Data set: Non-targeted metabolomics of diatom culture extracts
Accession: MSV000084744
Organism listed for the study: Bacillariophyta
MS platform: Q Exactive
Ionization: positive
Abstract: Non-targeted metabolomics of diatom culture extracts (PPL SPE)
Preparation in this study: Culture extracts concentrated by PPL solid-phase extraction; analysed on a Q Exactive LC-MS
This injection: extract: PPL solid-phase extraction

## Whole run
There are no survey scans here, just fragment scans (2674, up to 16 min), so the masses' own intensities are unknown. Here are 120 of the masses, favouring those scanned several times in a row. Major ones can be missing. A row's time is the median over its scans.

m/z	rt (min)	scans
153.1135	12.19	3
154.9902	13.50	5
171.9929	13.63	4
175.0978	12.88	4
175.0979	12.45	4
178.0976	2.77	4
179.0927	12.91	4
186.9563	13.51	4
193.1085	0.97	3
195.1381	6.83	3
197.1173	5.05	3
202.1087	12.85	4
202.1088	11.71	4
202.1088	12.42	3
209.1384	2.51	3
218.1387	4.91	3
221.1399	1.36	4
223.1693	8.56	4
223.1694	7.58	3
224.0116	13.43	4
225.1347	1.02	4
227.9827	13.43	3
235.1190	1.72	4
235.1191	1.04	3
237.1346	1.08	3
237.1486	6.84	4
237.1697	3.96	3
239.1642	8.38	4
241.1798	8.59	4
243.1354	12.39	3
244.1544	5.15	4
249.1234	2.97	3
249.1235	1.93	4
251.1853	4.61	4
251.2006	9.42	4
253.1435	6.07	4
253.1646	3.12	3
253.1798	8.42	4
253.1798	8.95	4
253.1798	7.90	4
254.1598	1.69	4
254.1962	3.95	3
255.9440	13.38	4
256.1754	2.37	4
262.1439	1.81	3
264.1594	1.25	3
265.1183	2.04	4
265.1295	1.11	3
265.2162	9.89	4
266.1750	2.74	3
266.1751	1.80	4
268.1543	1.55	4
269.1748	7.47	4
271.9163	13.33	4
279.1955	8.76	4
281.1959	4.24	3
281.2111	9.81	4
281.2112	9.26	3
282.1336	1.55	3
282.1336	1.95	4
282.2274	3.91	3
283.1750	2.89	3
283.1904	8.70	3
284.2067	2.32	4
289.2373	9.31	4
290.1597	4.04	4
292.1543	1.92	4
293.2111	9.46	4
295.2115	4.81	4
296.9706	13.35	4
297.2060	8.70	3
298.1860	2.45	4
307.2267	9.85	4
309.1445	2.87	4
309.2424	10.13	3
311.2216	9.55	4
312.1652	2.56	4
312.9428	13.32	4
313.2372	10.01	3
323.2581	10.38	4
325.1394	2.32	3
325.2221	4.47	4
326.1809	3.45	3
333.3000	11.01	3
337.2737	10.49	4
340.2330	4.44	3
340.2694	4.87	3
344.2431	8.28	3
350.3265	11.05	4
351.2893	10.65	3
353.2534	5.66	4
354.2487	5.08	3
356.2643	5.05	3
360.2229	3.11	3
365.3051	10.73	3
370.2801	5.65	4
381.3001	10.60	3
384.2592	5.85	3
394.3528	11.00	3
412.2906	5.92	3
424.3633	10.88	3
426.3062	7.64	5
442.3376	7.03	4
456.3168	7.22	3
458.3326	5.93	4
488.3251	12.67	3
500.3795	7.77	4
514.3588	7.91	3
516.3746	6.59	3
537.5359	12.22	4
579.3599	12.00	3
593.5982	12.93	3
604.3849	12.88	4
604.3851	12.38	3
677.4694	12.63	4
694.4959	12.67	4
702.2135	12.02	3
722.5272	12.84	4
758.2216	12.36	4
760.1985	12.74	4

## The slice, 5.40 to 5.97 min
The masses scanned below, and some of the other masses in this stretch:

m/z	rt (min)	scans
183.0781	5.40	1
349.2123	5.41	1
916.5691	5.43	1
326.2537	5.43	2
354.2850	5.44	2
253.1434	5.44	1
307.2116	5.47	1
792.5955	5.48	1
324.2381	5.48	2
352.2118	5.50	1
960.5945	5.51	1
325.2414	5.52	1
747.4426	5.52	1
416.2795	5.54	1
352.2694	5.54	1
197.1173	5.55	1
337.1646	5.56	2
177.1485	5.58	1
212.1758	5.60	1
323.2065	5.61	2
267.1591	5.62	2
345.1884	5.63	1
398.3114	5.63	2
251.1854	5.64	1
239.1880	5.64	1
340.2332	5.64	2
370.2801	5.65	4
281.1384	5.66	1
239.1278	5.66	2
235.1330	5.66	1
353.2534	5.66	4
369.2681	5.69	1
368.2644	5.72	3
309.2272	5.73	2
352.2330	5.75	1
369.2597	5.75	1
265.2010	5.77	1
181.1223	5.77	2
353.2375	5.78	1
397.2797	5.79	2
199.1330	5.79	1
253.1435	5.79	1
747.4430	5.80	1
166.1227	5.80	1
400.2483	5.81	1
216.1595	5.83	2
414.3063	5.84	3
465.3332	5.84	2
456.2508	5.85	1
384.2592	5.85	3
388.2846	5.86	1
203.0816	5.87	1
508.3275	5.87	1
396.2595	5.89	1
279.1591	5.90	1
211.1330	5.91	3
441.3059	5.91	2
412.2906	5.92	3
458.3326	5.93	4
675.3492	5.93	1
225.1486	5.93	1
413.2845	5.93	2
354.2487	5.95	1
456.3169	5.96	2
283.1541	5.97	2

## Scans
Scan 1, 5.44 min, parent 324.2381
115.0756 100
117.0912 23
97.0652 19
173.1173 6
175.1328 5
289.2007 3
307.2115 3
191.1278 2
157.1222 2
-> Ion C15H34NO6+, likely [M+NH4]+ of C15H30O6; structure open.
Peaks:
- 175.1328 C9H19O3+ (loss of C6H15NO3)
- 173.1173 C9H17O3+
- 117.0912 C6H13O2+
- 115.0756 C6H11O2+
- 97.0652 C6H9O+

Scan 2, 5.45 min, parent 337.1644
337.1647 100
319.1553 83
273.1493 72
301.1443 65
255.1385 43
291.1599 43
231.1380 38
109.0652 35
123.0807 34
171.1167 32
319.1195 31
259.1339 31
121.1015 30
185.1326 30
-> The ion is C18H25O6+.
Peaks:
- 337.1647 C18H25O6+ precursor
- 319.1553 C18H23O5+ (loss of H2O)
- 301.1443 C18H21O4+ (loss of 2 H2O)
- 291.1599 C17H23O4+ (loss of CH2O2)
- 273.1493 C17H21O3+ (loss of CH2O2 + H2O)
- 259.1339 C16H19O3+ (loss of C2H6O3)
- 255.1385 C17H19O2+
- 231.1380 C15H19O2+ (loss of C3H6O4)
- 185.1326 C14H17+ (loss of C4H8O6)
- 171.1167 C13H15+ (loss of C5H10O6)
- 109.0652 C7H9O+

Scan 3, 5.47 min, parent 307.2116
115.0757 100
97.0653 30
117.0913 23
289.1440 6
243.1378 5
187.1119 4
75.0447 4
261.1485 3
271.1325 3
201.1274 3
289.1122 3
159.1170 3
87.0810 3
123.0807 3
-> Appears at about the same time as scan 1, and together they fit one molecule, C15H30O6, as [M+NH4]+ there and [M+H]+ here. The ion is then C15H31O6+.
Peaks:
- 117.0913 C6H13O2+ (loss of C9H18O4)
- 115.0757 C6H11O2+ (loss of C9H20O4)
- 97.0653 C6H9O+

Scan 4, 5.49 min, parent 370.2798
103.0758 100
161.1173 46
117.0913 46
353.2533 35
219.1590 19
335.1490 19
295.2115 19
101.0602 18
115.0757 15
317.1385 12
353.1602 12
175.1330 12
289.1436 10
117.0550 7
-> Ion C17H40NO7+, likely [M+NH4]+ of C17H36O7; structure open.
Peaks:
- 175.1330 C9H19O3+
- 161.1173 C8H17O3+
- 117.0913 C6H13O2+
- 117.0550 C5H9O3+
- 115.0757 C6H11O2+
- 103.0758 C5H11O2+
- 101.0602 C5H9O2+

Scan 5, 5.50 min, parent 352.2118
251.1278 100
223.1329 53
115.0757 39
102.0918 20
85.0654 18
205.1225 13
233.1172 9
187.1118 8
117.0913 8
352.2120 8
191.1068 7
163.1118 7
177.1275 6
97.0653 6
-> The ion is C19H30NO5+.
Peaks:
- 352.2120 C19H30NO5+ precursor
- 251.1278 C14H19O4+ (loss of C5H11NO)
- 233.1172 C14H17O3+ (loss of C5H13NO2)
- 223.1329 C13H19O3+ (loss of C6H11NO2)
- 205.1225 C13H17O2+ (loss of C6H13NO3)
- 191.1068 C12H15O2+ (loss of C7H15NO3)
- 187.1118 C13H15O+ (loss of C6H15NO4)
- 177.1275 C12H17O+ (loss of C7H13NO4)
- 163.1118 C11H15O+ (loss of C8H15NO4)
- 117.0913 C6H13O2+
- 115.0757 C6H11O2+
- 97.0653 C6H9O+
- 85.0654 C5H9O+

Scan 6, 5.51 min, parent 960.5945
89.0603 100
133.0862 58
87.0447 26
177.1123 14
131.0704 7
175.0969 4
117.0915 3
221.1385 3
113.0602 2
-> [M+NH4]+ of C42H86O22, probably OCCOCCOCCOCCOCCOCCOCCOCCOCCOCCOCCOCCOCCOCCOCCOCCOCCOCCOCCOCCOCCO. Class: Organooxygen compounds.
Peaks:
- 177.1123 C8H17O4+
- 175.0969 C8H15O4+
- 133.0862 C6H13O3+
- 131.0704 C6H11O3+
- 89.0603 C4H9O2+
- 87.0447 C4H7O2+
Possible structures for C42H86O22 [M+NH4]+ (probability):
- 0.77 OCCOCCOCCOCCOCCOCCOCCOCCOCCOCCOCCOCCOCCOCCOCCOCCOCCOCCOCCOCCOCCO
- 0.23 other

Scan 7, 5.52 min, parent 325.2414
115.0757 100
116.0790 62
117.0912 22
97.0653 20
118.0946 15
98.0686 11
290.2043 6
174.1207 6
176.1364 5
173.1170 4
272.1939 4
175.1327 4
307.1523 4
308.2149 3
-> Best ion formula, uncertain: C15H34NO6+. The selected precursor is its M+1 isotope peak.

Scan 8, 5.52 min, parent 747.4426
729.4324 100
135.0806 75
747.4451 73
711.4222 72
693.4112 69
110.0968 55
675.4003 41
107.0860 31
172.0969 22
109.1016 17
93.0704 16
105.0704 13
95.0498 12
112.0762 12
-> Ion C40H63N2O11+, likely [M+H]+ of C40H62N2O11; structure open.
Peaks:
- 747.4451 C40H63N2O11+ precursor
- 729.4324 C40H61N2O10+ (loss of H2O)
- 711.4222 C40H59N2O9+ (loss of 2 H2O)
- 675.4003 C37H57NO10+•
- 172.0969 C8H14NO3+
- 135.0806 C9H11O+
- 112.0762 C6H10NO+
- 110.0968 C7H12N+
- 109.1016 C8H13+
- 107.0860 C8H11+
- 105.0704 C8H9+
- 95.0498 C6H7O+
- 93.0704 C7H9+

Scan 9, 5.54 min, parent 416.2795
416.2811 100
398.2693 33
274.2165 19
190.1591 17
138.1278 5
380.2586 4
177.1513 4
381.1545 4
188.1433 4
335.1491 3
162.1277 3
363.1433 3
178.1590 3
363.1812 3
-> Ion C25H38NO4+, likely [M+H]+ of C25H37NO4; structure open.
Peaks:
- 416.2811 C25H38NO4+ precursor
- 398.2693 C25H36NO3+ (loss of H2O)
- 380.2586 C25H34NO2+ (loss of 2 H2O)
- 274.2165 C18H28NO+ (loss of C7H10O3)
- 190.1591 C13H20N+
- 188.1433 C13H18N+
- 178.1590 C12H20N+
- 177.1513 C12H19N+•
- 162.1277 C11H16N+
- 138.1278 C9H16N+
Possible structures for C25H37NO4 [M+H]+ (probability):
- 0.09 Phomacin C, CC1=CC2C=C(C)C(C)C3C(CC(C)C)NC(=O)C23C(=O)C=CC(O)CC(CO)C1
- 0.04 Cytochrysin B, CC1=CC2C=C(C)C(C)C3C(CC(C)C)NC(=O)C23OC(=O)C=CC(O)CC(C)C1
- 0.87 other

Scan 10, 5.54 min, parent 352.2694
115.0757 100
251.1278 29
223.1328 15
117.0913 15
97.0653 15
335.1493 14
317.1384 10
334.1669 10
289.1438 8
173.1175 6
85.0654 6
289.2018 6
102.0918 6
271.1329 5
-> Ion C17H38NO6+, likely [M+NH4]+ of C17H34O6; structure open.
Peaks:
- 289.2018 C15H29O5+
- 173.1175 C9H17O3+
- 117.0913 C6H13O2+
- 115.0757 C6H11O2+
- 97.0653 C6H9O+
- 85.0654 C5H9O+

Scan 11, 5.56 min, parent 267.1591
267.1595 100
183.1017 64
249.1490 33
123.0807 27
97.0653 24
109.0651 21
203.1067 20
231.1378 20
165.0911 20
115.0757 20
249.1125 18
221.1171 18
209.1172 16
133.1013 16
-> The ion is C15H23O4+.
Peaks:
- 267.1595 C15H23O4+ precursor
- 249.1490 C15H21O3+ (loss of H2O)
- 231.1378 C15H19O2+ (loss of 2 H2O)
- 221.1171 C13H17O3+ (loss of C2H6O)
- 209.1172 C12H17O3+ (loss of C3H6O)
- 203.1067 C13H15O2+
- 183.1017 C10H15O3+ (loss of C5H8O)
- 165.0911 C10H13O2+ (loss of C5H10O2)
- 133.1013 C10H13+ (loss of C5H10O4)
- 115.0757 C6H11O2+ (loss of C9H12O2)
- 109.0651 C7H9O+ (loss of C8H14O3)
- 97.0653 C6H9O+ (loss of C9H14O3)

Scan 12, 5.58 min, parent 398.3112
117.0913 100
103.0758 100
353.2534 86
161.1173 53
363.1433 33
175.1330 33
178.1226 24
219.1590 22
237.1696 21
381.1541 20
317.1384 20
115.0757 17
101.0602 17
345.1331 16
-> Best ion formula, uncertain: C19H44NO7+.
Peaks:
- 353.2534 C17H37O7+ (loss of C2H7N)
- 237.1696 C11H25O5+ (loss of C8H19NO2)
- 178.1226 C11H16NO+
- 175.1330 C9H19O3+
- 161.1173 C8H17O3+
- 117.0913 C6H13O2+
- 115.0757 C6H11O2+
- 103.0758 C5H11O2+
- 101.0602 C5H9O2+

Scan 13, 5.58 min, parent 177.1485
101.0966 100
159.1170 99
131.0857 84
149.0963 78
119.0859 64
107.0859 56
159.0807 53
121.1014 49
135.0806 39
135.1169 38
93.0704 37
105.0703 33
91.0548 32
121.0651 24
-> Ion C9H21O3+, likely [M+H]+ of C9H20O3; structure open.

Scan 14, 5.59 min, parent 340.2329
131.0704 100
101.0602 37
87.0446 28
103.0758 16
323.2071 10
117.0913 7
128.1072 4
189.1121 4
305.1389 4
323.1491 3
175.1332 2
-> Ion C15H34NO7+, likely [M+NH4]+ of C15H30O7; structure open.
Peaks:
- 323.2071 C15H31O7+ (loss of NH3)
- 131.0704 C6H11O3+
- 117.0913 C6H13O2+
- 103.0758 C5H11O2+
- 101.0602 C5H9O2+
- 87.0446 C4H7O2+

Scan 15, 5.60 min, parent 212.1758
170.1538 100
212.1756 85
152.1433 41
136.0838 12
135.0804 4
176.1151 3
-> Ion C11H22N3O+, likely [M+H]+ of C11H21N3O; structure open.
Peaks:
- 212.1756 C11H22N3O+ precursor
- 170.1538 C10H20NO+ (loss of CH2N2)
- 152.1433 C10H18N+ (loss of CH4N2O)

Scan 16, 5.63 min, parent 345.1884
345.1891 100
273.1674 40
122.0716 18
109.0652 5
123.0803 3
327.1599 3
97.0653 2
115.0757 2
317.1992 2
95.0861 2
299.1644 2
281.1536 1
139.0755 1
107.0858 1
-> Elutes with scan 14, and together they fit one molecule, C15H30O7, as [M+NH4]+ there and [M+Na]+ here. The ion is then C15H30NaO7+.
Peaks:
- 345.1891 C15H30NaO7+ precursor
- 273.1674 C12H26NaO5+ (loss of C3H4O2)
- 115.0757 C6H11O2+
- 109.0652 C7H9O+
- 97.0653 C6H9O+

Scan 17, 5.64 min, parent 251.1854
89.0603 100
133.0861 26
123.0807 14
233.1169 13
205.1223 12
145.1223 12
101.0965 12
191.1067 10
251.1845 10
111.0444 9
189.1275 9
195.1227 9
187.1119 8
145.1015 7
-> [M+H]+ of C12H26O5; a weak lead is Tetraethyleneglycol monobutyl ether, CCCCOCCOCCOCCOCCO or something close to it. Class: Organooxygen compounds.
Peaks:
- 251.1845 C12H27O5+ precursor
- 195.1227 C8H19O5+ (loss of C4H8)
- 145.1223 C8H17O2+ (loss of C4H10O3)
- 133.0861 C6H13O3+ (loss of C6H14O2)
- 111.0444 C6H7O2+
- 101.0965 C6H13O+ (loss of C6H14O4)
- 89.0603 C4H9O2+ (loss of C8H18O3)
Possible structures for C12H26O5 [M+H]+ (probability):
- 0.41 Tetraethyleneglycol monobutyl ether, CCCCOCCOCCOCCOCCO
- 0.59 other

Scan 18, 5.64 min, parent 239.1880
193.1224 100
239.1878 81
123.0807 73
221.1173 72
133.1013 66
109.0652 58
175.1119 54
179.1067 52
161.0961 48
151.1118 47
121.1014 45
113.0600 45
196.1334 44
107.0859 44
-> No confident formula. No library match.

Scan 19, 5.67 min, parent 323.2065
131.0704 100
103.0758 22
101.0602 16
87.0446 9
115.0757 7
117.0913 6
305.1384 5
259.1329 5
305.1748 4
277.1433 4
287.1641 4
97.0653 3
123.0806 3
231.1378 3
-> Elutes with scan 14, and together they fit one molecule, C15H30O7, as [M+NH4]+ there and [M+H]+ here. That would make the ion C15H31O7+.
Peaks:
- 131.0704 C6H11O3+ (loss of C9H20O4)
- 117.0913 C6H13O2+
- 115.0757 C6H11O2+
- 103.0758 C5H11O2+
- 101.0602 C5H9O2+
- 87.0446 C4H7O2+

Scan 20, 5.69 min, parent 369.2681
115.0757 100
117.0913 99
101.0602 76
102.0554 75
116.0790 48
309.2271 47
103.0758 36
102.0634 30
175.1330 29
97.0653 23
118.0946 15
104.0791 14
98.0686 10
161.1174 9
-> Best ion formula, uncertain: C17H38NO7+. The selected precursor is its M+1 isotope peak.

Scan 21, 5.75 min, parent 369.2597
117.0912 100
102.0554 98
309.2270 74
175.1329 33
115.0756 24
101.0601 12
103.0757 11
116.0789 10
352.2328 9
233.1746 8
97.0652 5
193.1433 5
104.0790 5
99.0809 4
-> Ion C16H37N2O7+, likely [M+NH4]+ of C16H33NO7; structure open.
Peaks:
- 233.1746 C12H25O4+ (loss of C4H12N2O3)
- 193.1433 C9H21O4+ (loss of C7H16N2O3)
- 175.1329 C9H19O3+ (loss of C7H18N2O4)
- 117.0912 C6H13O2+
- 115.0756 C6H11O2+
- 103.0757 C5H11O2+
- 102.0554 C4H8NO2+
- 101.0601 C5H9O2+
- 97.0652 C6H9O+

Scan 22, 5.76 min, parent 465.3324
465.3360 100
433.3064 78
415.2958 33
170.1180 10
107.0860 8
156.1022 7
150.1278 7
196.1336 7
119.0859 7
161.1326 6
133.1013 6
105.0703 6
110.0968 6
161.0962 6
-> Ion C26H45N2O5+, likely [M+H]+ of C26H44N2O5; structure open.
Peaks:
- 465.3360 C26H45N2O5+ precursor
- 433.3064 C25H41N2O4+ (loss of CH4O)
- 415.2958 C25H39N2O3+
- 196.1336 C11H18NO2+
- 170.1180 C9H16NO2+
- 161.1326 C12H17+
- 161.0962 C11H13O+
- 156.1022 C8H14NO2+
- 150.1278 C10H16N+
- 133.1013 C10H13+
- 119.0859 C9H11+
- 110.0968 C7H12N+
- 107.0860 C8H11+
- 105.0703 C8H9+

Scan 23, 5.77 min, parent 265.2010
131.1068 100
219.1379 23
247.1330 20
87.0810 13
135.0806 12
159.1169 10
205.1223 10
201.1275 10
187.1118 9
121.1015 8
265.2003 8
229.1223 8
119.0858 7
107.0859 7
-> Best ion formula, uncertain: C13H29O5+. The call may need more than this one scan.
Peaks:
- 265.2003 C13H29O5+ precursor
- 135.0806 C9H11O+
- 131.1068 C7H15O2+ (loss of C6H14O3)
- 119.0858 C9H11+
- 107.0859 C8H11+
- 87.0810 C5H11O+ (loss of C8H18O4)
Possible structures for C13H28O5 [M+H]+ (probability):
- 0.12 1-[2-[2-(2-butoxyethoxy)ethoxy]ethoxy]propan-2-ol, CCCCOCCOCCOCCOCC(C)O
- 0.03 3-[2-[2-(2-butoxyethoxy)ethoxy]ethoxy]propan-1-ol, CCCCOCCOCCOCCOCCCO (in silico)
- 0.85 other

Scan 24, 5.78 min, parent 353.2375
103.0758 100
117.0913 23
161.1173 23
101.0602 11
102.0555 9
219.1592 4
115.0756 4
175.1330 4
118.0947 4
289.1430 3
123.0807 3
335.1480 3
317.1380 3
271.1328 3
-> Best ion formula, uncertain: C16H34NO7+. The selected precursor is its M+1 isotope peak.

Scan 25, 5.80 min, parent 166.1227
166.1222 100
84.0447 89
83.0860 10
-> The ion is C10H16NO+.
Peaks:
- 166.1222 C10H16NO+ precursor
- 84.0447 C4H6NO+ (loss of C6H10)
- 83.0860 C6H11+ (loss of C4H5NO)

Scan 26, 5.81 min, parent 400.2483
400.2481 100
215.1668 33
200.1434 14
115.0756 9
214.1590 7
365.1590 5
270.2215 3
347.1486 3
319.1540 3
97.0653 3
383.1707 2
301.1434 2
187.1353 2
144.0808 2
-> Best ion formula, uncertain: C24H34NO4+.
Peaks:
- 400.2481 C24H34NO4+ precursor
- 215.1668 C15H21N+•
- 214.1590 C15H20N+ (loss of C9H14O4)
- 200.1434 C14H18N+
- 144.0808 C10H10N+
- 115.0756 C6H11O2+
- 97.0653 C6H9O+

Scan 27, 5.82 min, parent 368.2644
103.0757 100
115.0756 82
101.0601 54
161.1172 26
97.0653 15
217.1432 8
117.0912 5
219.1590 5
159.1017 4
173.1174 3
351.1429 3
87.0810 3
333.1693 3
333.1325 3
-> Ion C17H38NO7+, likely [M+NH4]+ of C17H34O7; structure open.
Peaks:
- 219.1590 C11H23O4+ (loss of C6H15NO3)
- 161.1172 C8H17O3+
- 117.0912 C6H13O2+
- 115.0756 C6H11O2+
- 103.0757 C5H11O2+
- 101.0601 C5H9O2+
- 97.0653 C6H9O+

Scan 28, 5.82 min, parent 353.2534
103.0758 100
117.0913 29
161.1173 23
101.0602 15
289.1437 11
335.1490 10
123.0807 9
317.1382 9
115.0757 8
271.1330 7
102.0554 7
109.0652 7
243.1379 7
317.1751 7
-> This mass peaks at the same time as that of scan 4, and together they fit one molecule, C17H36O7, as [M+NH4]+ there and [M+H]+ here. That would make the ion C17H37O7+.
Peaks:
- 161.1173 C8H17O3+ (loss of C9H20O4)
- 117.0913 C6H13O2+
- 115.0757 C6H11O2+
- 109.0652 C7H9O+
- 103.0758 C5H11O2+
- 101.0602 C5H9O2+

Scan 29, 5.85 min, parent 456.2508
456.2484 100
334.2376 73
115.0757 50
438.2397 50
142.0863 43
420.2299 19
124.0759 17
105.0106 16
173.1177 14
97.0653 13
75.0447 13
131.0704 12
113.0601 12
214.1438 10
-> Mass differences fit 2 H2O to 420.2299. Fragments with one fitting formula: 173.1177 C9H17O3+, 142.0863 C7H12NO2+, 131.0704 C6H11O3+, 124.0759 C7H10NO+, 115.0757 C6H11O2+, 113.0601 C6H9O2+, 97.0653 C6H9O+, 75.0447 C3H7O2+. No confident formula. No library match.

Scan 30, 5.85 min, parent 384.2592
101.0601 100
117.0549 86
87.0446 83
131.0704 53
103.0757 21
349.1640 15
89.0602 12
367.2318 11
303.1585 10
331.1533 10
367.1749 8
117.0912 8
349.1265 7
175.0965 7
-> Ion C17H38NO8+, likely [M+NH4]+ of C17H34O8; structure open.
Peaks:
- 175.0965 C8H15O4+
- 131.0704 C6H11O3+
- 117.0912 C6H13O2+
- 117.0549 C5H9O3+
- 103.0757 C5H11O2+
- 101.0601 C5H9O2+
- 89.0602 C4H9O2+
- 87.0446 C4H7O2+

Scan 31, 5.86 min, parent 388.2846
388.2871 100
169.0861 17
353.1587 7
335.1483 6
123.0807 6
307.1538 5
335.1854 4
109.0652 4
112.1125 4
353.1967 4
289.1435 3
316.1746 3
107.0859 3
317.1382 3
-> Best ion formula, uncertain: C24H38NO3+. The call may need more than this one scan.
Peaks:
- 388.2871 C24H38NO3+ precursor
- 169.0861 C9H13O3+
- 112.1125 C7H14N+
- 109.0652 C7H9O+
- 107.0859 C8H11+

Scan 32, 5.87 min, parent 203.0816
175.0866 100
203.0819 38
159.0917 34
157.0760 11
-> Ion C11H11N2O2+, likely [M+H]+ of C11H10N2O2; structure open.
Peaks:
- 203.0819 C11H11N2O2+ precursor
- 175.0866 C10H11N2O+ (loss of CO)
- 159.0917 C10H11N2+ (loss of CO2)
- 157.0760 C10H9N2+ (loss of CH2O2)
Possible structures for C11H10N2O2 [M+H]+ (probability):
- 0.29 6,7-dimethylquinoxaline-2-carboxylic acid, Cc1cc2ncc(C(=O)O)nc2cc1C
- 0.71 other

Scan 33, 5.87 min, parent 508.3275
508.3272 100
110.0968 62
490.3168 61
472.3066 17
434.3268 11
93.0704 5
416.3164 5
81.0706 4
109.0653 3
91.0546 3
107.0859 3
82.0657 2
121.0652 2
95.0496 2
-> The ion is C28H46NO7+.
Peaks:
- 508.3272 C28H46NO7+ precursor
- 490.3168 C28H44NO6+ (loss of H2O)
- 472.3066 C28H42NO5+ (loss of 2 H2O)
- 434.3268 C26H44NO4+ (loss of C2H2O3)
- 416.3164 C26H42NO3+ (loss of C2H4O4)
- 110.0968 C7H12N+
- 109.0653 C7H9O+
- 107.0859 C8H11+
- 93.0704 C7H9+
- 91.0546 C7H7+
- 82.0657 C5H8N+
- 81.0706 C6H9+

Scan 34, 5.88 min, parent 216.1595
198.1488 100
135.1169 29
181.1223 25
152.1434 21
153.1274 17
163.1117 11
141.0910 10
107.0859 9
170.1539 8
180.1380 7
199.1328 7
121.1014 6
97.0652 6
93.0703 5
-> Ion C11H22NO3+, likely [M+H]+ of C11H21NO3; structure open.
Peaks:
- 199.1328 C11H19O3+ (loss of NH3)
- 198.1488 C11H20NO2+ (loss of H2O)
- 181.1223 C11H17O2+ (loss of H2O + NH3)
- 180.1380 C11H18NO+ (loss of 2 H2O)
- 170.1539 C10H20NO+ (loss of CH2O2)
- 163.1117 C11H15O+ (loss of 2 H2O + NH3)
- 153.1274 C10H17O+ (loss of CH5NO2)
- 152.1434 C10H18N+ (loss of CH2O2 + H2O)
- 141.0910 C8H13O2+ (loss of C3H9NO)
- 135.1169 C10H15+
- 107.0859 C8H11+
- 97.0652 C6H9O+ (loss of C5H13NO2)
- 93.0703 C7H9+
Possible structures for C11H21NO3 [M+H]+ (probability):
- 0.19 11-amino-11-oxoundecanoic acid, NC(=O)CCCCCCCCCC(=O)O (in silico)
- 0.03 11-amino-2-oxoundecanoic acid, NCCCCCCCCCC(=O)C(=O)O
- 0.78 other

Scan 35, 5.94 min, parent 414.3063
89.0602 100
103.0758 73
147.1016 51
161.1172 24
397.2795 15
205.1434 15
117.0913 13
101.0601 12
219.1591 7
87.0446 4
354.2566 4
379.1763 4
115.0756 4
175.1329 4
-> Ion C19H44NO8+, likely [M+NH4]+ of C19H40O8; structure open. Class: Organooxygen compounds.
Peaks:
- 219.1591 C11H23O4+
- 205.1434 C10H21O4+
- 161.1172 C8H17O3+
- 147.1016 C7H15O3+
- 117.0913 C6H13O2+
- 103.0758 C5H11O2+
- 101.0601 C5H9O2+
- 89.0602 C4H9O2+
- 87.0446 C4H7O2+

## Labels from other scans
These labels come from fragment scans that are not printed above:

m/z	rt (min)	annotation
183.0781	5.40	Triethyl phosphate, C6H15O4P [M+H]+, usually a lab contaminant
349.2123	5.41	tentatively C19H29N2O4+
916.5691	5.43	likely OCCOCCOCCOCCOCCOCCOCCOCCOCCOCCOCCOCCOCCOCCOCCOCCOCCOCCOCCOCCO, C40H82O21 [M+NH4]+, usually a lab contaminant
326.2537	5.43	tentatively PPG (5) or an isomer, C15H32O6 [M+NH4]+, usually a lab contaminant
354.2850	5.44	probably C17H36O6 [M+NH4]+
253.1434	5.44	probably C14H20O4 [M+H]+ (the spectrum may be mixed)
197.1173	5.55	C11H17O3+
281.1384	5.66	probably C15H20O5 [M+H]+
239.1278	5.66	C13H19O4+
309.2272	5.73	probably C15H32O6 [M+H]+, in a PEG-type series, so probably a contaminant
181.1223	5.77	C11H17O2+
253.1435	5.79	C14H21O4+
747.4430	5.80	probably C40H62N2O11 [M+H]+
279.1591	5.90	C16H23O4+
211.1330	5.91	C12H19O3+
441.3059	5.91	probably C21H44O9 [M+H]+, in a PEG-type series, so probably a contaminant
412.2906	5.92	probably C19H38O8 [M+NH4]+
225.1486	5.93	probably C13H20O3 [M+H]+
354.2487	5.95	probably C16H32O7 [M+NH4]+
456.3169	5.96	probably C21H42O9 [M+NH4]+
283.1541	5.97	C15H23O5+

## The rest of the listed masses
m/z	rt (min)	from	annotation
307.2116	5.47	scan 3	probably C15H30O6 [M+H]+
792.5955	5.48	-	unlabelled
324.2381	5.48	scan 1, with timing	probably [M+NH4]+ of the molecule that gives 307.2116 (C15H30O6)
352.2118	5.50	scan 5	C19H30NO5+
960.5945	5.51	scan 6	likely OCCOCCOCCOCCOCCOCCOCCOCCOCCOCCOCCOCCOCCOCCOCCOCCOCCOCCOCCOCCOCCO, C42H86O22 [M+NH4]+, usually a lab contaminant
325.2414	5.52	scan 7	perhaps an isotope peak of C15H34NO6+
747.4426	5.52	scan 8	probably C40H62N2O11 [M+H]+
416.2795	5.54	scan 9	probably C25H37NO4 [M+H]+
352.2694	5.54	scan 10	probably C17H34O6 [M+NH4]+
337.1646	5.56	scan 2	C18H25O6+
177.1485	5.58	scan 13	probably C9H20O3 [M+H]+
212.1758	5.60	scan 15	probably C11H21N3O [M+H]+
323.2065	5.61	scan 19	probably C15H30O7 [M+H]+
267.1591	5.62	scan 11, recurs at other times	C15H23O4+ (perhaps background, or a peak's tail)
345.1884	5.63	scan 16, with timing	probably [M+Na]+ of the molecule that gives 323.2065 (C15H30O7)
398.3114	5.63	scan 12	tentatively C19H44NO7+
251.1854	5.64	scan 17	tentatively Tetraethyleneglycol monobutyl ether or an isomer, C12H26O5 [M+H]+, usually a lab contaminant
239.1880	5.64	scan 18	unlabelled
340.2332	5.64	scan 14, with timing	probably [M+NH4]+ of the molecule that gives 323.2065 (C15H30O7)
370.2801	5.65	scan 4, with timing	probably [M+NH4]+ of the molecule that gives 353.2534 (C17H36O7), in a PEG-type series, so probably a contaminant
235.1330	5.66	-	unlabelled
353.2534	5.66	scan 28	probably C17H36O7 [M+H]+, in a PEG-type series, so probably a contaminant
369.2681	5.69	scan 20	perhaps an isotope peak of C17H38NO7+
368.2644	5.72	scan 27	probably C17H34O7 [M+NH4]+
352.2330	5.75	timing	probably [M+H]+ of the molecule that gives 369.2597 (C16H33NO7)
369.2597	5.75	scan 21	probably C16H33NO7 [M+NH4]+
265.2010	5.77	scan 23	tentatively C13H29O5+, in a PEG-type series, so probably a contaminant
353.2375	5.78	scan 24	perhaps an isotope peak of C16H34NO7+
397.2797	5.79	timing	probably [M+H]+ of the molecule that gives 414.3063 (C19H40O8), in a PEG-type series, so probably a contaminant
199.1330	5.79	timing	probably [M+H-NH3]+ of the molecule that gives 216.1595 (C11H21NO3)
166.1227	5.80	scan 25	C10H16NO+
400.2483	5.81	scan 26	tentatively C24H34NO4+
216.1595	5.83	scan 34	probably C11H21NO3 [M+H]+
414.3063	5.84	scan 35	probably C19H40O8 [M+NH4]+, in a PEG-type series, so probably a contaminant
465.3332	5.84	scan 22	probably C26H44N2O5 [M+H]+
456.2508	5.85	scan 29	unlabelled
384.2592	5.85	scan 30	probably C17H34O8 [M+NH4]+
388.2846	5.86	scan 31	tentatively C24H38NO3+
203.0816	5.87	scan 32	probably C11H10N2O2 [M+H]+
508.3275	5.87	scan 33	C28H46NO7+
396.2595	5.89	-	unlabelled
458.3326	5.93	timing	probably [M+NH4]+ of the molecule that gives 441.3059 (C21H44O9), in a PEG-type series, so probably a contaminant
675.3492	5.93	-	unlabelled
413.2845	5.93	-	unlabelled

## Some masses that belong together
- At 5.47 min, 2 masses probably come from one molecule, C15H30O6: 307.2116 [M+H]+ and 324.2381 [M+NH4]+.
- At 5.61 min, 3 masses probably come from one molecule, C15H30O7: 323.2065 [M+H]+, 345.1884 [M+Na]+ and 340.2332 [M+NH4]+.
- At 5.66 min, 2 masses probably come from one molecule, C17H36O7, in a PEG-type series, so probably a contaminant: 353.2534 [M+H]+ and 370.2801 [M+NH4]+.
- At 5.75 min, 2 masses probably come from one molecule, C16H33NO7: 369.2597 [M+NH4]+ and 352.2330 [M+H]+.
- At 5.83 min, 2 masses probably come from one molecule, C11H21NO3: 216.1595 [M+H]+ and 199.1330 [M+H-NH3]+.
- At 5.84 min, 2 masses probably come from one molecule, C19H40O8, in a PEG-type series, so probably a contaminant: 414.3063 [M+NH4]+ and 397.2797 [M+H]+.
- At 5.91 min, 2 masses probably come from one molecule, C21H44O9, in a PEG-type series, so probably a contaminant: 441.3059 [M+H]+ and 458.3326 [M+NH4]+.